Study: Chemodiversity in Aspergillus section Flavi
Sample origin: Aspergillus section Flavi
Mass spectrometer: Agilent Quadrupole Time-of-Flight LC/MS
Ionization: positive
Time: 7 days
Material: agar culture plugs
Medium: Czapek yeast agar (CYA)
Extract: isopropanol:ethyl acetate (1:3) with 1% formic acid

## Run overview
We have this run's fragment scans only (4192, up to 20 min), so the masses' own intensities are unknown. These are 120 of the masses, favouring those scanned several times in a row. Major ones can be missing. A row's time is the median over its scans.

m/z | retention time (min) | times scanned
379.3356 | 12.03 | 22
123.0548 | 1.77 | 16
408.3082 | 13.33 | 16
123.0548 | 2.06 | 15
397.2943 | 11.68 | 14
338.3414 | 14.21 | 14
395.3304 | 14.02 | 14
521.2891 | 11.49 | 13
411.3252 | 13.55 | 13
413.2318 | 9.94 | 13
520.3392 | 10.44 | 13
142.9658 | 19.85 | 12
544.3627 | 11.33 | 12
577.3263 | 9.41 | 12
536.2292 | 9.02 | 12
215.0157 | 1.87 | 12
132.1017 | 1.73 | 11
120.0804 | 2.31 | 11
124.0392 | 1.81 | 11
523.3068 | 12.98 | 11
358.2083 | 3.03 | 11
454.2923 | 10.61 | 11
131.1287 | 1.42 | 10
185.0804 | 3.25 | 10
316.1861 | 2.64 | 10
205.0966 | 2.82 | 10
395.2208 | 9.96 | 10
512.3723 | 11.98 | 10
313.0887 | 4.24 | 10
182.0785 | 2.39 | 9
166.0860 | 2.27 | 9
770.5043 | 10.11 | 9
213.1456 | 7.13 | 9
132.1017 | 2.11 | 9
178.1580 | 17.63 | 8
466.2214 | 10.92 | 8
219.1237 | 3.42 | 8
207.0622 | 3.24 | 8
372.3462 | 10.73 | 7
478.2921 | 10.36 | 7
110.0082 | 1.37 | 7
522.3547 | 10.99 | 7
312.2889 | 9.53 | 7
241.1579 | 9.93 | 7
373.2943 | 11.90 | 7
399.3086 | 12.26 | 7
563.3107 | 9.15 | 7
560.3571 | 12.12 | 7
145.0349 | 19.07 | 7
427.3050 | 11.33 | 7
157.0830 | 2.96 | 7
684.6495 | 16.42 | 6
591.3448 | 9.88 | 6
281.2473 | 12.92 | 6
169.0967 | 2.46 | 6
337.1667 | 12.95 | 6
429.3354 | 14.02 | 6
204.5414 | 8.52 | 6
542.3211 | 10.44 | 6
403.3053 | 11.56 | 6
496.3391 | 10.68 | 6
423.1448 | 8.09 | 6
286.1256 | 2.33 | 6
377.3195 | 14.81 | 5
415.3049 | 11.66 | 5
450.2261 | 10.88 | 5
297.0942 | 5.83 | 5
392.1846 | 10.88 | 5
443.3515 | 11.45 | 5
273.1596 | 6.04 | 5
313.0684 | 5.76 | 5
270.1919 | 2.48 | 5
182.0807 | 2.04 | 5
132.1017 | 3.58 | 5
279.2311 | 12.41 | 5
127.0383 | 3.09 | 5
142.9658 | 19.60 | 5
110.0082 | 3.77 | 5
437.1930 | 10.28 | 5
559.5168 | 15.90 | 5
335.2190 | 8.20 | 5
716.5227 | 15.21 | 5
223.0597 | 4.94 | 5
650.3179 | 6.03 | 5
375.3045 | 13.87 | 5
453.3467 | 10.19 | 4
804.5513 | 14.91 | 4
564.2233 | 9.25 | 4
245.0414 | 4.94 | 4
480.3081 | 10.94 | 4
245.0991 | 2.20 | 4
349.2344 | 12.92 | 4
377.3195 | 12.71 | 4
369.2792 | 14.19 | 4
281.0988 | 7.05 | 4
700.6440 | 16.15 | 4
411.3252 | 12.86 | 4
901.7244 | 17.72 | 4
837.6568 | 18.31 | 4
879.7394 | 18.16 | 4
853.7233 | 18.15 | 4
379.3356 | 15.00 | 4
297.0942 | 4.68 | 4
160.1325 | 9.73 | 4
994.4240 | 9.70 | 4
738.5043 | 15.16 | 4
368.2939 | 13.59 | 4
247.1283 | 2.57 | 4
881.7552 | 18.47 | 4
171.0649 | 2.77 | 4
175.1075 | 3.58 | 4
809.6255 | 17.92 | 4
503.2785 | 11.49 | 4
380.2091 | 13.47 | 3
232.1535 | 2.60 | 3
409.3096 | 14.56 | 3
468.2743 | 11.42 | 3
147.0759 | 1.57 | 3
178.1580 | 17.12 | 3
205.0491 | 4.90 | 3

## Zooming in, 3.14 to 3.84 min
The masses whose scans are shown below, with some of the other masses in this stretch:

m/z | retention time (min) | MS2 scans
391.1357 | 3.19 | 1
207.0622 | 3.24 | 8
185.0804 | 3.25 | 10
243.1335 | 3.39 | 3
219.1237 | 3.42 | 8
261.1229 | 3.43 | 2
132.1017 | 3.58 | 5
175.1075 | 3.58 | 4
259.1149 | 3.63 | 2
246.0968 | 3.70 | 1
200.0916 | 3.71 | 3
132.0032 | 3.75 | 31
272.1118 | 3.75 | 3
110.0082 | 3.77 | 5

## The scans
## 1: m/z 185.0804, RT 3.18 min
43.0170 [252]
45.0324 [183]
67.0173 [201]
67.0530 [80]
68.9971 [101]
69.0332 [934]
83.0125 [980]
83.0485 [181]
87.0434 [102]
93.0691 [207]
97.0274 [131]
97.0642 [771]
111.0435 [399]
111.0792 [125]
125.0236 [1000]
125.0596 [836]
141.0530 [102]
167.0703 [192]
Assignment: Likely formula C9H12O4 ([M+H]+, ion C9H13O4+). Estimated probability 0.98. Class: Pyrans.
Possible structures for C9H12O4 [M+H]+ (probability): 4-hydroxy-6-[(2S)-2-hydroxypropyl]-3-methylpyran-2-one, Cc1c(O)cc(CC(C)O)oc1=O: 0.40; none of these: 0.60
Assigned peaks: 43.0170 C2H3O+ loss of C7H10O3; 67.0173 C4H3O+ loss of C5H10O3; 68.9971 C3HO2+ loss of C6H12O2; 69.0332 C4H5O+ loss of C5H8O3; 83.0125 C4H3O2+ loss of C5H10O2; 83.0485 C5H7O+ loss of C4H6O3; 87.0434 C4H7O2+ loss of C5H6O2; 93.0691 C7H9+ loss of C2H4O4; 97.0274 C5H5O2+ loss of C4H8O2; 97.0642 C6H9O+ loss of C3H4O3; 111.0435 C6H7O2+ loss of C3H6O2; 125.0236 C6H5O3+ loss of C3H8O; 125.0596 C7H9O2+ loss of C2H4O2; 167.0703 C9H11O3+ loss of H2O

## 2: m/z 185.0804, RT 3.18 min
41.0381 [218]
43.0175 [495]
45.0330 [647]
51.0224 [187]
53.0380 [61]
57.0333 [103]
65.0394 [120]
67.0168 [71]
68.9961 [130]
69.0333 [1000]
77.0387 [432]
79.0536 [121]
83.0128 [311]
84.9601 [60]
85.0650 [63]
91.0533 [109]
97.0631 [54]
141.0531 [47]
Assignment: Likely formula C9H12O4 ([M+H]+, ion C9H13O4+). Estimated probability 0.95.
Possible structures for C9H12O4 [M+H]+ (probability): 4-hydroxy-6-[(2S)-2-hydroxypropyl]-3-methylpyran-2-one, Cc1c(O)cc(CC(C)O)oc1=O: 0.18; Pestalotiopyrone B, COc1cc(C(C)O)oc(=O)c1C: 0.03; none of these: 0.79
Assigned peaks: 41.0381 C3H5+ loss of C6H8O4; 43.0175 C2H3O+ loss of C7H10O3; 45.0330 C2H5O+ loss of C7H8O3; 51.0224 C4H3+ loss of C5H10O4; 53.0380 C4H5+ loss of C5H8O4; 57.0333 C3H5O+ loss of C6H8O3; 65.0394 C5H5+ loss of C4H8O4; 67.0168 C4H3O+ loss of C5H10O3; 68.9961 C3HO2+ loss of C6H12O2; 69.0333 C4H5O+ loss of C5H8O3; 77.0387 C6H5+ loss of C3H8O4; 79.0536 C6H7+ loss of C3H6O4; 83.0128 C4H3O2+ loss of C5H10O2; 85.0650 C5H9O+ loss of C4H4O3; 91.0533 C7H7+ loss of C2H6O4

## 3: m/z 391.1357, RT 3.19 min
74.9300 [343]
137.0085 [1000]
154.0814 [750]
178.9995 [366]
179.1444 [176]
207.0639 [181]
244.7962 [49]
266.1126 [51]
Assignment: Composition C18H24NaO8+; not identified further. Another ion of the same compound would help confirm this.

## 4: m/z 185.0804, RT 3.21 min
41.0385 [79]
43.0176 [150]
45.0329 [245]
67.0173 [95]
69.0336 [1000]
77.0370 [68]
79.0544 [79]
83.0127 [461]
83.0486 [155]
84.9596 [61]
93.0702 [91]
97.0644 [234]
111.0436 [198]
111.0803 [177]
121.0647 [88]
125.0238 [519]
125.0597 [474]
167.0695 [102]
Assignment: Likely formula C9H12O4 ([M+H]+, ion C9H13O4+). Estimated probability 0.99. Class: Pyrans.
Possible structures for C9H12O4 [M+H]+ (probability): 4-hydroxy-6-[(2S)-2-hydroxypropyl]-3-methylpyran-2-one, Cc1c(O)cc(CC(C)O)oc1=O: 0.40; none of these: 0.60
Assigned peaks: 41.0385 C3H5+ loss of C6H8O4; 43.0176 C2H3O+ loss of C7H10O3; 45.0329 C2H5O+ loss of C7H8O3; 67.0173 C4H3O+ loss of C5H10O3; 69.0336 C4H5O+ loss of C5H8O3; 79.0544 C6H7+ loss of C3H6O4; 83.0127 C4H3O2+ loss of C5H10O2; 83.0486 C5H7O+ loss of C4H6O3; 93.0702 C7H9+ loss of C2H4O4; 97.0644 C6H9O+ loss of C3H4O3; 111.0436 C6H7O2+ loss of C3H6O2; 111.0803 C7H11O+ loss of C2H2O3; 121.0647 C8H9O+ loss of CH2O2 + H2O; 125.0238 C6H5O3+ loss of C3H8O; 125.0597 C7H9O2+ loss of C2H4O2; 167.0695 C9H11O3+ loss of H2O

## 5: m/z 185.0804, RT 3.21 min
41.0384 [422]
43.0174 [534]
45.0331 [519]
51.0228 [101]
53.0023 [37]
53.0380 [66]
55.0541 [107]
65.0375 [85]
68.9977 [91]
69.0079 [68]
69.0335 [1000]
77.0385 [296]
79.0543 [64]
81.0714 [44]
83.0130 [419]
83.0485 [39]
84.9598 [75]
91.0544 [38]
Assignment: Likely formula C9H12O4 ([M+H]+, ion C9H13O4+). Estimated probability 0.96.
Possible structures for C9H12O4 [M+H]+ (probability): 4-hydroxy-6-[(2S)-2-hydroxypropyl]-3-methylpyran-2-one, Cc1c(O)cc(CC(C)O)oc1=O: 0.18; Pestalotiopyrone B, COc1cc(C(C)O)oc(=O)c1C: 0.03; none of these: 0.79
Assigned peaks: 41.0384 C3H5+ loss of C6H8O4; 43.0174 C2H3O+ loss of C7H10O3; 45.0331 C2H5O+ loss of C7H8O3; 51.0228 C4H3+ loss of C5H10O4; 53.0380 C4H5+ loss of C5H8O4; 55.0541 C4H7+ loss of C5H6O4; 65.0375 C5H5+ loss of C4H8O4; 68.9977 C3HO2+ loss of C6H12O2; 69.0335 C4H5O+ loss of C5H8O3; 77.0385 C6H5+ loss of C3H8O4; 79.0543 C6H7+ loss of C3H6O4; 83.0130 C4H3O2+ loss of C5H10O2

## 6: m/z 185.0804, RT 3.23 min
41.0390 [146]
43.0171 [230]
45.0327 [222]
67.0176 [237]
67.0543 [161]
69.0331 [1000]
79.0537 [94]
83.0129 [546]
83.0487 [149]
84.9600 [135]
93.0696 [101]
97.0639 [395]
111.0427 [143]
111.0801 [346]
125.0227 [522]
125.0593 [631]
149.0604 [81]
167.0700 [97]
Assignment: Likely formula C9H12O4 ([M+H]+, ion C9H13O4+). Estimated probability 0.99. Class: Pyrans.
Possible structures for C9H12O4 [M+H]+ (probability): 4-hydroxy-6-[(2S)-2-hydroxypropyl]-3-methylpyran-2-one, Cc1c(O)cc(CC(C)O)oc1=O: 0.40; none of these: 0.60
Assigned peaks: 41.0390 C3H5+ loss of C6H8O4; 43.0171 C2H3O+ loss of C7H10O3; 45.0327 C2H5O+ loss of C7H8O3; 67.0176 C4H3O+ loss of C5H10O3; 67.0543 C5H7+ loss of C4H6O4; 69.0331 C4H5O+ loss of C5H8O3; 79.0537 C6H7+ loss of C3H6O4; 83.0129 C4H3O2+ loss of C5H10O2; 83.0487 C5H7O+ loss of C4H6O3; 93.0696 C7H9+ loss of C2H4O4; 97.0639 C6H9O+ loss of C3H4O3; 111.0801 C7H11O+ loss of C2H2O3; 125.0227 C6H5O3+ loss of C3H8O; 125.0593 C7H9O2+ loss of C2H4O2; 167.0700 C9H11O3+ loss of H2O

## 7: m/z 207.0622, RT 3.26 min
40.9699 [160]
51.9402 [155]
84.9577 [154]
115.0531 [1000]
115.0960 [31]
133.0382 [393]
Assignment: Comes out with scan 1, and the two masses fit one molecule, C9H12O4, as [M+H]+ there and [M+Na]+ here. That would make the ion C9H12NaO4+.
Assigned peaks: 115.0531 C9H7+

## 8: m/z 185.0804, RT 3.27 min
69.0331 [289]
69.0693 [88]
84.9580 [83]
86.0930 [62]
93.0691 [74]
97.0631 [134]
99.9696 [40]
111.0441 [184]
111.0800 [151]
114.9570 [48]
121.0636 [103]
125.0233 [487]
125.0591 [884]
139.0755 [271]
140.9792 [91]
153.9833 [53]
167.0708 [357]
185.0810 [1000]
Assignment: Likely formula C9H12O4 ([M+H]+, ion C9H13O4+). Estimated probability 0.93. Class: Pyrans.
Possible structures for C9H12O4 [M+H]+ (probability): 4-hydroxy-6-[(2S)-2-hydroxypropyl]-3-methylpyran-2-one, Cc1c(O)cc(CC(C)O)oc1=O: 0.41; 3-hydroxy-5-methyl-6-(2-hydroxypropyl)-2H-pyran-2-one, Cc1cc(O)c(=O)oc1CC(C)O: 0.04; none of these: 0.55
Assigned peaks: 69.0331 C4H5O+ loss of C5H8O3; 69.0693 C5H9+ loss of C4H4O4; 93.0691 C7H9+ loss of C2H4O4; 111.0441 C6H7O2+ loss of C3H6O2; 111.0800 C7H11O+ loss of C2H2O3; 121.0636 C8H9O+ loss of CH2O2 + H2O; 125.0233 C6H5O3+ loss of C3H8O; 125.0591 C7H9O2+ loss of C2H4O2; 139.0755 C8H11O2+ loss of CH2O2; 167.0708 C9H11O3+ loss of H2O; 185.0810 C9H13O4+ (precursor)

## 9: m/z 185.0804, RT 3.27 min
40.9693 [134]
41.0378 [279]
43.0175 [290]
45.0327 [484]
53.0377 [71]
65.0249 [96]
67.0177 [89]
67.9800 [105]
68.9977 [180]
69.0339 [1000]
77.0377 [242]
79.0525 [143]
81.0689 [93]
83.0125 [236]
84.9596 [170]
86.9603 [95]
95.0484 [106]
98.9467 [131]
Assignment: Likely formula C9H12O4 ([M+H]+, ion C9H13O4+). Estimated probability 0.93.
Possible structures for C9H12O4 [M+H]+ (probability): 4-hydroxy-6-[(2S)-2-hydroxypropyl]-3-methylpyran-2-one, Cc1c(O)cc(CC(C)O)oc1=O: 0.18; Pestalotiopyrone B, COc1cc(C(C)O)oc(=O)c1C: 0.03; none of these: 0.79
Assigned peaks: 41.0378 C3H5+ loss of C6H8O4; 43.0175 C2H3O+ loss of C7H10O3; 45.0327 C2H5O+ loss of C7H8O3; 53.0377 C4H5+ loss of C5H8O4; 67.0177 C4H3O+ loss of C5H10O3; 68.9977 C3HO2+ loss of C6H12O2; 69.0339 C4H5O+ loss of C5H8O3; 77.0377 C6H5+ loss of C3H8O4; 81.0689 C6H9+ loss of C3H4O4; 83.0125 C4H3O2+ loss of C5H10O2; 95.0484 C6H7O+ loss of C3H6O3

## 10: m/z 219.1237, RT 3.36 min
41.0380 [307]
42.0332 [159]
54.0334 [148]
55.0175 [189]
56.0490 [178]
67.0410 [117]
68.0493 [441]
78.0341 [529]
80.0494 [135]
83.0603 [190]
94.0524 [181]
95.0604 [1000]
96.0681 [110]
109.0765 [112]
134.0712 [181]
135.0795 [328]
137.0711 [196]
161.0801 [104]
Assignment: Tentative composition C11H15N4O+. Estimated probability 0.51.
Assigned peaks: 41.0380 C3H5+ loss of C8H10N4O; 42.0332 C2H4N+ loss of C9H11N3O; 54.0334 C3H4N+ loss of C8H11N3O; 55.0175 C3H3O+ loss of C8H12N4; 56.0490 C3H6N+ loss of C8H9N3O; 68.0493 C4H6N+ loss of C7H9N3O; 78.0341 C5H4N+ loss of C6H11N3O; 80.0494 C5H6N+ loss of C6H9N3O; 83.0603 C4H7N2+ loss of C7H8N2O; 94.0524 C5H6N2+•; 95.0604 C5H7N2+ loss of C6H8N2O; 109.0765 C6H9N2+ loss of C5H6N2O; 134.0712 C7H8N3+ loss of C4H7NO; 135.0795 C9H11O+ loss of C2H4N4; 137.0711 C7H9N2O+ loss of C4H6N2

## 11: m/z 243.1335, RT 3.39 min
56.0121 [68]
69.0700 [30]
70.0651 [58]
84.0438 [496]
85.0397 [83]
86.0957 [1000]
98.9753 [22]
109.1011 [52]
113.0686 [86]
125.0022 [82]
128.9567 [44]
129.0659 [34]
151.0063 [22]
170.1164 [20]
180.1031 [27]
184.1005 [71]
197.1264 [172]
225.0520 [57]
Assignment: Likely formula C11H18N2O4 ([M+H]+, ion C11H19N2O4+). Estimated probability 0.92. Class: Carboxylic acids and derivatives.
Possible structures for C11H18N2O4 [M+H]+ (probability): CC(C)CC1NC(=O)C(CCC(=O)O)NC1=O: 0.18; none of these: 0.82
Assigned peaks: 56.0121 C2H2NO+ loss of C9H17NO3; 70.0651 C4H8N+ loss of C7H11NO4; 84.0438 C4H6NO+ loss of C7H13NO3; 85.0397 C3H5N2O+ loss of C8H14O3; 86.0957 C5H12N+ loss of C6H7NO4; 109.1011 C8H13+ loss of C3H6N2O4

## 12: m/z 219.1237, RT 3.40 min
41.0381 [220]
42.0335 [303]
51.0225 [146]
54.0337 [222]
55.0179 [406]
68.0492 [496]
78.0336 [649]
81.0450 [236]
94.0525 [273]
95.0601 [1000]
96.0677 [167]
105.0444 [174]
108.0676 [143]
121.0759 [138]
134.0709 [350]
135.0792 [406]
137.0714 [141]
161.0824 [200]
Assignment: Tentative composition C11H15N4O+. Estimated probability 0.51.
Assigned peaks: 41.0381 C3H5+ loss of C8H10N4O; 42.0335 C2H4N+ loss of C9H11N3O; 51.0225 C4H3+ loss of C7H12N4O; 54.0337 C3H4N+ loss of C8H11N3O; 55.0179 C3H3O+ loss of C8H12N4; 68.0492 C4H6N+ loss of C7H9N3O; 78.0336 C5H4N+ loss of C6H11N3O; 81.0450 C4H5N2+ loss of C7H10N2O; 94.0525 C5H6N2+•; 95.0601 C5H7N2+ loss of C6H8N2O; 105.0444 C6H5N2+ loss of C5H10N2O; 108.0676 C6H8N2+•; 121.0759 C7H9N2+ loss of C4H6N2O; 134.0709 C7H8N3+ loss of C4H7NO; 135.0792 C9H11O+ loss of C2H4N4; 137.0714 C7H9N2O+ loss of C4H6N2; 161.0824 C8H9N4+ loss of C3H6O

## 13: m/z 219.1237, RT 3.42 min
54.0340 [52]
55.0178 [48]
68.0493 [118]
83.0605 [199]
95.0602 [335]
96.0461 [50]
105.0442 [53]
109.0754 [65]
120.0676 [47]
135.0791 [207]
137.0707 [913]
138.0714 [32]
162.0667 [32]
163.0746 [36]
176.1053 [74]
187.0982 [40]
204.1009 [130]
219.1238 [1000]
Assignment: Composition C11H15N4O+; not identified further. Estimated probability 0.99.
Assigned peaks: 54.0340 C3H4N+ loss of C8H11N3O; 55.0178 C3H3O+ loss of C8H12N4; 68.0493 C4H6N+ loss of C7H9N3O; 83.0605 C4H7N2+ loss of C7H8N2O; 95.0602 C5H7N2+ loss of C6H8N2O; 105.0442 C6H5N2+ loss of C5H10N2O; 109.0754 C6H9N2+ loss of C5H6N2O; 135.0791 C7H9N3+•; 137.0707 C7H9N2O+ loss of C4H6N2; 187.0982 C10H11N4+ loss of CH4O; 204.1009 C10H12N4O+•; 219.1238 C11H15N4O+ (precursor)

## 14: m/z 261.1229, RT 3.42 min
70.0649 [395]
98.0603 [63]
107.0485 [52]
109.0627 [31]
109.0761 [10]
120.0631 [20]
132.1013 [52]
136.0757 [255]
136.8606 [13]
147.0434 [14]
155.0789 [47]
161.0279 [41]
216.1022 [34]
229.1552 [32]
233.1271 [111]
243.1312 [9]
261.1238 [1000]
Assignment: Level 3: C14H16N2O3 | [M+H]+ | cyclo(tyrosyl-prolyl) or isomer | c1(CC2NC(=O)C3CCCN3C2=O)ccc(O)cc1. Class: Organic acids and derivatives > Carboxylic acids and derivatives.
Assigned peaks: 70.0649 C4H8N+ loss of C10H9NO3; 98.0603 C5H8NO+ loss of C9H9NO2; 107.0485 C7H7O+ loss of C7H10N2O2; 136.0757 C8H10NO+ loss of C6H7NO2; 147.0434 C9H7O2+ loss of C5H10N2O; 233.1271 C13H17N2O2+ loss of CO; 261.1238 C14H17N2O3+ (precursor)

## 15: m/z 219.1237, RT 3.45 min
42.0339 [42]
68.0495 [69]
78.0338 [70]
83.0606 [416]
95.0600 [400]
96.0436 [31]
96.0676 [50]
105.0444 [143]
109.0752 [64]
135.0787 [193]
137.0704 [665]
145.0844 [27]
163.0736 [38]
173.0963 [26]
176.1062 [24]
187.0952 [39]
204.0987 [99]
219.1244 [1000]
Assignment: Composition C11H15N4O+; not identified further. Estimated probability 0.99.
Assigned peaks: 42.0339 C2H4N+ loss of C9H11N3O; 68.0495 C4H6N+ loss of C7H9N3O; 78.0338 C5H4N+ loss of C6H11N3O; 83.0606 C4H7N2+ loss of C7H8N2O; 95.0600 C5H7N2+ loss of C6H8N2O; 96.0436 C5H6NO+ loss of C6H9N3; 105.0444 C6H5N2+ loss of C5H10N2O; 109.0752 C6H9N2+ loss of C5H6N2O; 135.0787 C7H9N3+•; 137.0704 C7H9N2O+ loss of C4H6N2; 219.1244 C11H15N4O+ (precursor)

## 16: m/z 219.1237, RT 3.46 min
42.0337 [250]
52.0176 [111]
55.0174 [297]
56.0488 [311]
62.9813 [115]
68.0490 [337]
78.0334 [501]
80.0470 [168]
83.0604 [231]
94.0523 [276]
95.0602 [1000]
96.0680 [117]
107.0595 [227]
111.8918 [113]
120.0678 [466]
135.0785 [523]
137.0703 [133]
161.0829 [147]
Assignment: Tentative composition C11H15N4O+. Estimated probability 0.51.
Assigned peaks: 42.0337 C2H4N+ loss of C9H11N3O; 52.0176 C3H2N+ loss of C8H13N3O; 55.0174 C3H3O+ loss of C8H12N4; 56.0488 C3H6N+ loss of C8H9N3O; 68.0490 C4H6N+ loss of C7H9N3O; 78.0334 C5H4N+ loss of C6H11N3O; 83.0604 C4H7N2+ loss of C7H8N2O; 94.0523 C5H6N2+•; 95.0602 C5H7N2+ loss of C6H8N2O; 107.0595 C6H7N2+ loss of C5H8N2O; 120.0678 C7H8N2+•; 135.0785 C7H9N3+•; 137.0703 C7H9N2O+ loss of C4H6N2; 161.0829 C10H11NO+•

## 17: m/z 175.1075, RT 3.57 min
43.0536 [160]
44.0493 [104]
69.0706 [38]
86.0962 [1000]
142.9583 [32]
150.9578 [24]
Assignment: Likely formula C7H14N2O3 ([M+H]+, ion C7H15N2O3+). Estimated probability 1.00. Class: Carboxylic acids and derivatives.
Possible structures for C7H14N2O3 [M+H]+ (probability): CC(C)CC(NC(N)=O)C(=O)O: 0.26; CC(C)CC(N)C(=O)NC(=O)O (in silico): 0.05; none of these: 0.69
Assigned peaks: 43.0536 C3H7+ loss of C4H8N2O3; 44.0493 C2H6N+ loss of C5H9NO3; 86.0962 C5H12N+ loss of C2H3NO3

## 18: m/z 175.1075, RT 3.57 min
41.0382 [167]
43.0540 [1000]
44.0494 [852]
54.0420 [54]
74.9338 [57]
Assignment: Likely formula C7H14N2O3 ([M+H]+, ion C7H15N2O3+). Estimated probability 0.99. Class: Carboxylic acids and derivatives.
Possible structures for C7H14N2O3 [M+H]+ (probability): CC(C)CC(NC(N)=O)C(=O)O: 0.12; carbamoyl (2S)-2-amino-4-methylpentanoate, CC(C)CC(N)C(=O)OC(N)=O: 0.06; none of these: 0.82
Assigned peaks: 41.0382 C3H5+ loss of C4H10N2O3; 43.0540 C3H7+ loss of C4H8N2O3; 44.0494 C2H6N+ loss of C5H9NO3

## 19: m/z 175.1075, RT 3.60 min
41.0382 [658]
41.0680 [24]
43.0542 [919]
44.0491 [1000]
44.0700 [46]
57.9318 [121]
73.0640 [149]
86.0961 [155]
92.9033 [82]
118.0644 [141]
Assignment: Likely formula C7H14N2O3 ([M+H]+, ion C7H15N2O3+). Estimated probability 0.97. Class: Carboxylic acids and derivatives.
Possible structures for C7H14N2O3 [M+H]+ (probability): CC(C)CC(NC(N)=O)C(=O)O: 0.12; carbamoyl (2S)-2-amino-4-methylpentanoate, CC(C)CC(N)C(=O)OC(N)=O: 0.06; none of these: 0.82
Assigned peaks: 41.0382 C3H5+ loss of C4H10N2O3; 43.0542 C3H7+ loss of C4H8N2O3; 44.0491 C2H6N+ loss of C5H9NO3; 73.0640 C4H9O+ loss of C3H6N2O2; 86.0961 C5H12N+ loss of C2H3NO3

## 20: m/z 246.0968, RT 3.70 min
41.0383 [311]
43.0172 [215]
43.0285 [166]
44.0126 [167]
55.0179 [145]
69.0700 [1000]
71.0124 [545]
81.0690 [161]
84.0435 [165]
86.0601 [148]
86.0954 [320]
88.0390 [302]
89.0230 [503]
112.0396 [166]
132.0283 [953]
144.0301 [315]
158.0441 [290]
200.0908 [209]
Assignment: Likely formula C10H15NO6 ([M+H]+, ion C10H16NO6+). Estimated probability 0.94. Class: Carboxylic acids and derivatives.
Possible structures for C10H15NO6 [M+H]+ (probability): CC(C)CC(NC(=O)C1OC1C(=O)O)C(=O)O: 0.28; CCC(C)C(NC(=O)C1OC1C(=O)O)C(=O)O (in silico): 0.04; none of these: 0.68
Assigned peaks: 41.0383 C3H5+; 43.0172 C2H3O+; 44.0126 CH2NO+; 55.0179 C3H3O+ loss of C7H13NO5; 69.0700 C5H9+ loss of C5H7NO6; 71.0124 C3H3O2+ loss of C7H13NO4; 81.0690 C6H9+ loss of C4H7NO6; 84.0435 C4H6NO+ loss of C6H10O5; 86.0601 C4H8NO+ loss of C6H8O5; 86.0954 C5H12N+ loss of C5H4O6; 88.0390 C3H6NO2+ loss of C7H10O4; 89.0230 C3H5O3+ loss of C7H11NO3; 112.0396 C5H6NO2+ loss of C5H10O4; 132.0283 C4H6NO4+ loss of C6H10O2; 158.0441 C6H8NO4+ loss of C4H8O2; 200.0908 C9H14NO4+ loss of CH2O2

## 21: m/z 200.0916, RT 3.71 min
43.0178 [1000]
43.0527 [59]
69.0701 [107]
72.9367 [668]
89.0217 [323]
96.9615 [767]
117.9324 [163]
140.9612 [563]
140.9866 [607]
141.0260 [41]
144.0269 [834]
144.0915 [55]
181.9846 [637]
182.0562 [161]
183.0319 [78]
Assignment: Tentative composition C9H14NO4+. Some main peaks are unassigned, so the spectrum may be mixed.

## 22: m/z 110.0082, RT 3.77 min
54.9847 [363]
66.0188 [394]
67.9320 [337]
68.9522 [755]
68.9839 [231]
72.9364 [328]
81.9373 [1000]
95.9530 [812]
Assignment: Likely inorganic or metal-containing ion. Estimated probability 0.80.

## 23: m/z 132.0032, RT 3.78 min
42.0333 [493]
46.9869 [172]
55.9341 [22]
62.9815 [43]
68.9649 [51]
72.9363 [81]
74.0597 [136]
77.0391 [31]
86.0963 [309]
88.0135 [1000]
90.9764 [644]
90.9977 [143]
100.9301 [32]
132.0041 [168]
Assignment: Reads as salt cluster ion (C3H4NO2Na2+). This scan alone may not settle the call. Estimated probability 0.95.

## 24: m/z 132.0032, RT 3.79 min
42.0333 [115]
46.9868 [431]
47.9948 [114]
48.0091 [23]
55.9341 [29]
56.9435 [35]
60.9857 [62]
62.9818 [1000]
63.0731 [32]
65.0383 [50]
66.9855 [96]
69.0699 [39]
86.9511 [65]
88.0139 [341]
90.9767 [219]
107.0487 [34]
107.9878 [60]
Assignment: Likely inorganic or metal-containing ion. Estimated probability 0.80.

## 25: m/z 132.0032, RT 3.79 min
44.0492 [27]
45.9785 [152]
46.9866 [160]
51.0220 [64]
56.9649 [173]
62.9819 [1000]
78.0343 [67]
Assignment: Likely inorganic or metal-containing ion. Estimated probability 0.80.

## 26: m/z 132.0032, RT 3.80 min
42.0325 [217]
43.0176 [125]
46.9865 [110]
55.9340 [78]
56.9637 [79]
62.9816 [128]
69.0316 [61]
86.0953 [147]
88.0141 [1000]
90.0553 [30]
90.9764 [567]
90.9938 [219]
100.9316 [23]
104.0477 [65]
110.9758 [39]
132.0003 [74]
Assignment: Reads as salt cluster ion (C3H4NO2Na2+). This scan alone may not settle the call. Estimated probability 0.95.

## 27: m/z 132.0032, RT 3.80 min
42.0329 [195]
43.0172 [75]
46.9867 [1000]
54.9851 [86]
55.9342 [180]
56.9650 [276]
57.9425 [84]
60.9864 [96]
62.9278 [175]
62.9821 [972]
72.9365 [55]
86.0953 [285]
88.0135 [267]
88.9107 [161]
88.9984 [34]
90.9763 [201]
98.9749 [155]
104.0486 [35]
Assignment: Likely inorganic or metal-containing ion. Estimated probability 0.80.

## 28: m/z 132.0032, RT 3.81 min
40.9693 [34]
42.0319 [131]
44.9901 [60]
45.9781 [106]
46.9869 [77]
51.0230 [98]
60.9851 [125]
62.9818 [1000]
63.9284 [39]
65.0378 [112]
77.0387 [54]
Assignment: Likely inorganic or metal-containing ion. Estimated probability 0.80.

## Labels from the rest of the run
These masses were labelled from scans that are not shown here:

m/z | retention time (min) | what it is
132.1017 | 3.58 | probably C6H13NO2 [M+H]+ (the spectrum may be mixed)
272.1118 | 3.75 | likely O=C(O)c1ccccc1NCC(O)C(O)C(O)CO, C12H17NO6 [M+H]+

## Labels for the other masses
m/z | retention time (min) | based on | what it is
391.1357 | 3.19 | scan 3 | probably C18H24NaO8+
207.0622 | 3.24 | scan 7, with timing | probably [M+Na]+ of the molecule that gives 185.0804 (C9H12O4)
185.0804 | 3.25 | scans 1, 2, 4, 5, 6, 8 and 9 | probably C9H12O4 [M+H]+
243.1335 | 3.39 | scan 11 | probably C11H18N2O4 [M+H]+
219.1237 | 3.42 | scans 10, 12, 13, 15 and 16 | tentatively C11H15N4O+
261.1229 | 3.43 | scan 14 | tentatively cyclo(tyrosyl-prolyl) or an isomer, C14H16N2O3 [M+H]+
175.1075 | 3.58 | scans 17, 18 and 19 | probably C7H14N2O3 [M+H]+
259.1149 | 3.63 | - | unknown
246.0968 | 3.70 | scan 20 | probably C10H15NO6 [M+H]+
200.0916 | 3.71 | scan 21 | tentatively C9H14NO4+ (the spectrum may be mixed)
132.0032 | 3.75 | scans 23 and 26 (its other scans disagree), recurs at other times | probably a salt cluster ion (perhaps background, or a peak's tail)
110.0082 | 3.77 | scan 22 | probably an inorganic or metal-containing ion

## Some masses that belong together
- At 3.25 min, 2 masses probably come from one molecule, C9H12O4: 185.0804 [M+H]+ and 207.0622 [M+Na]+.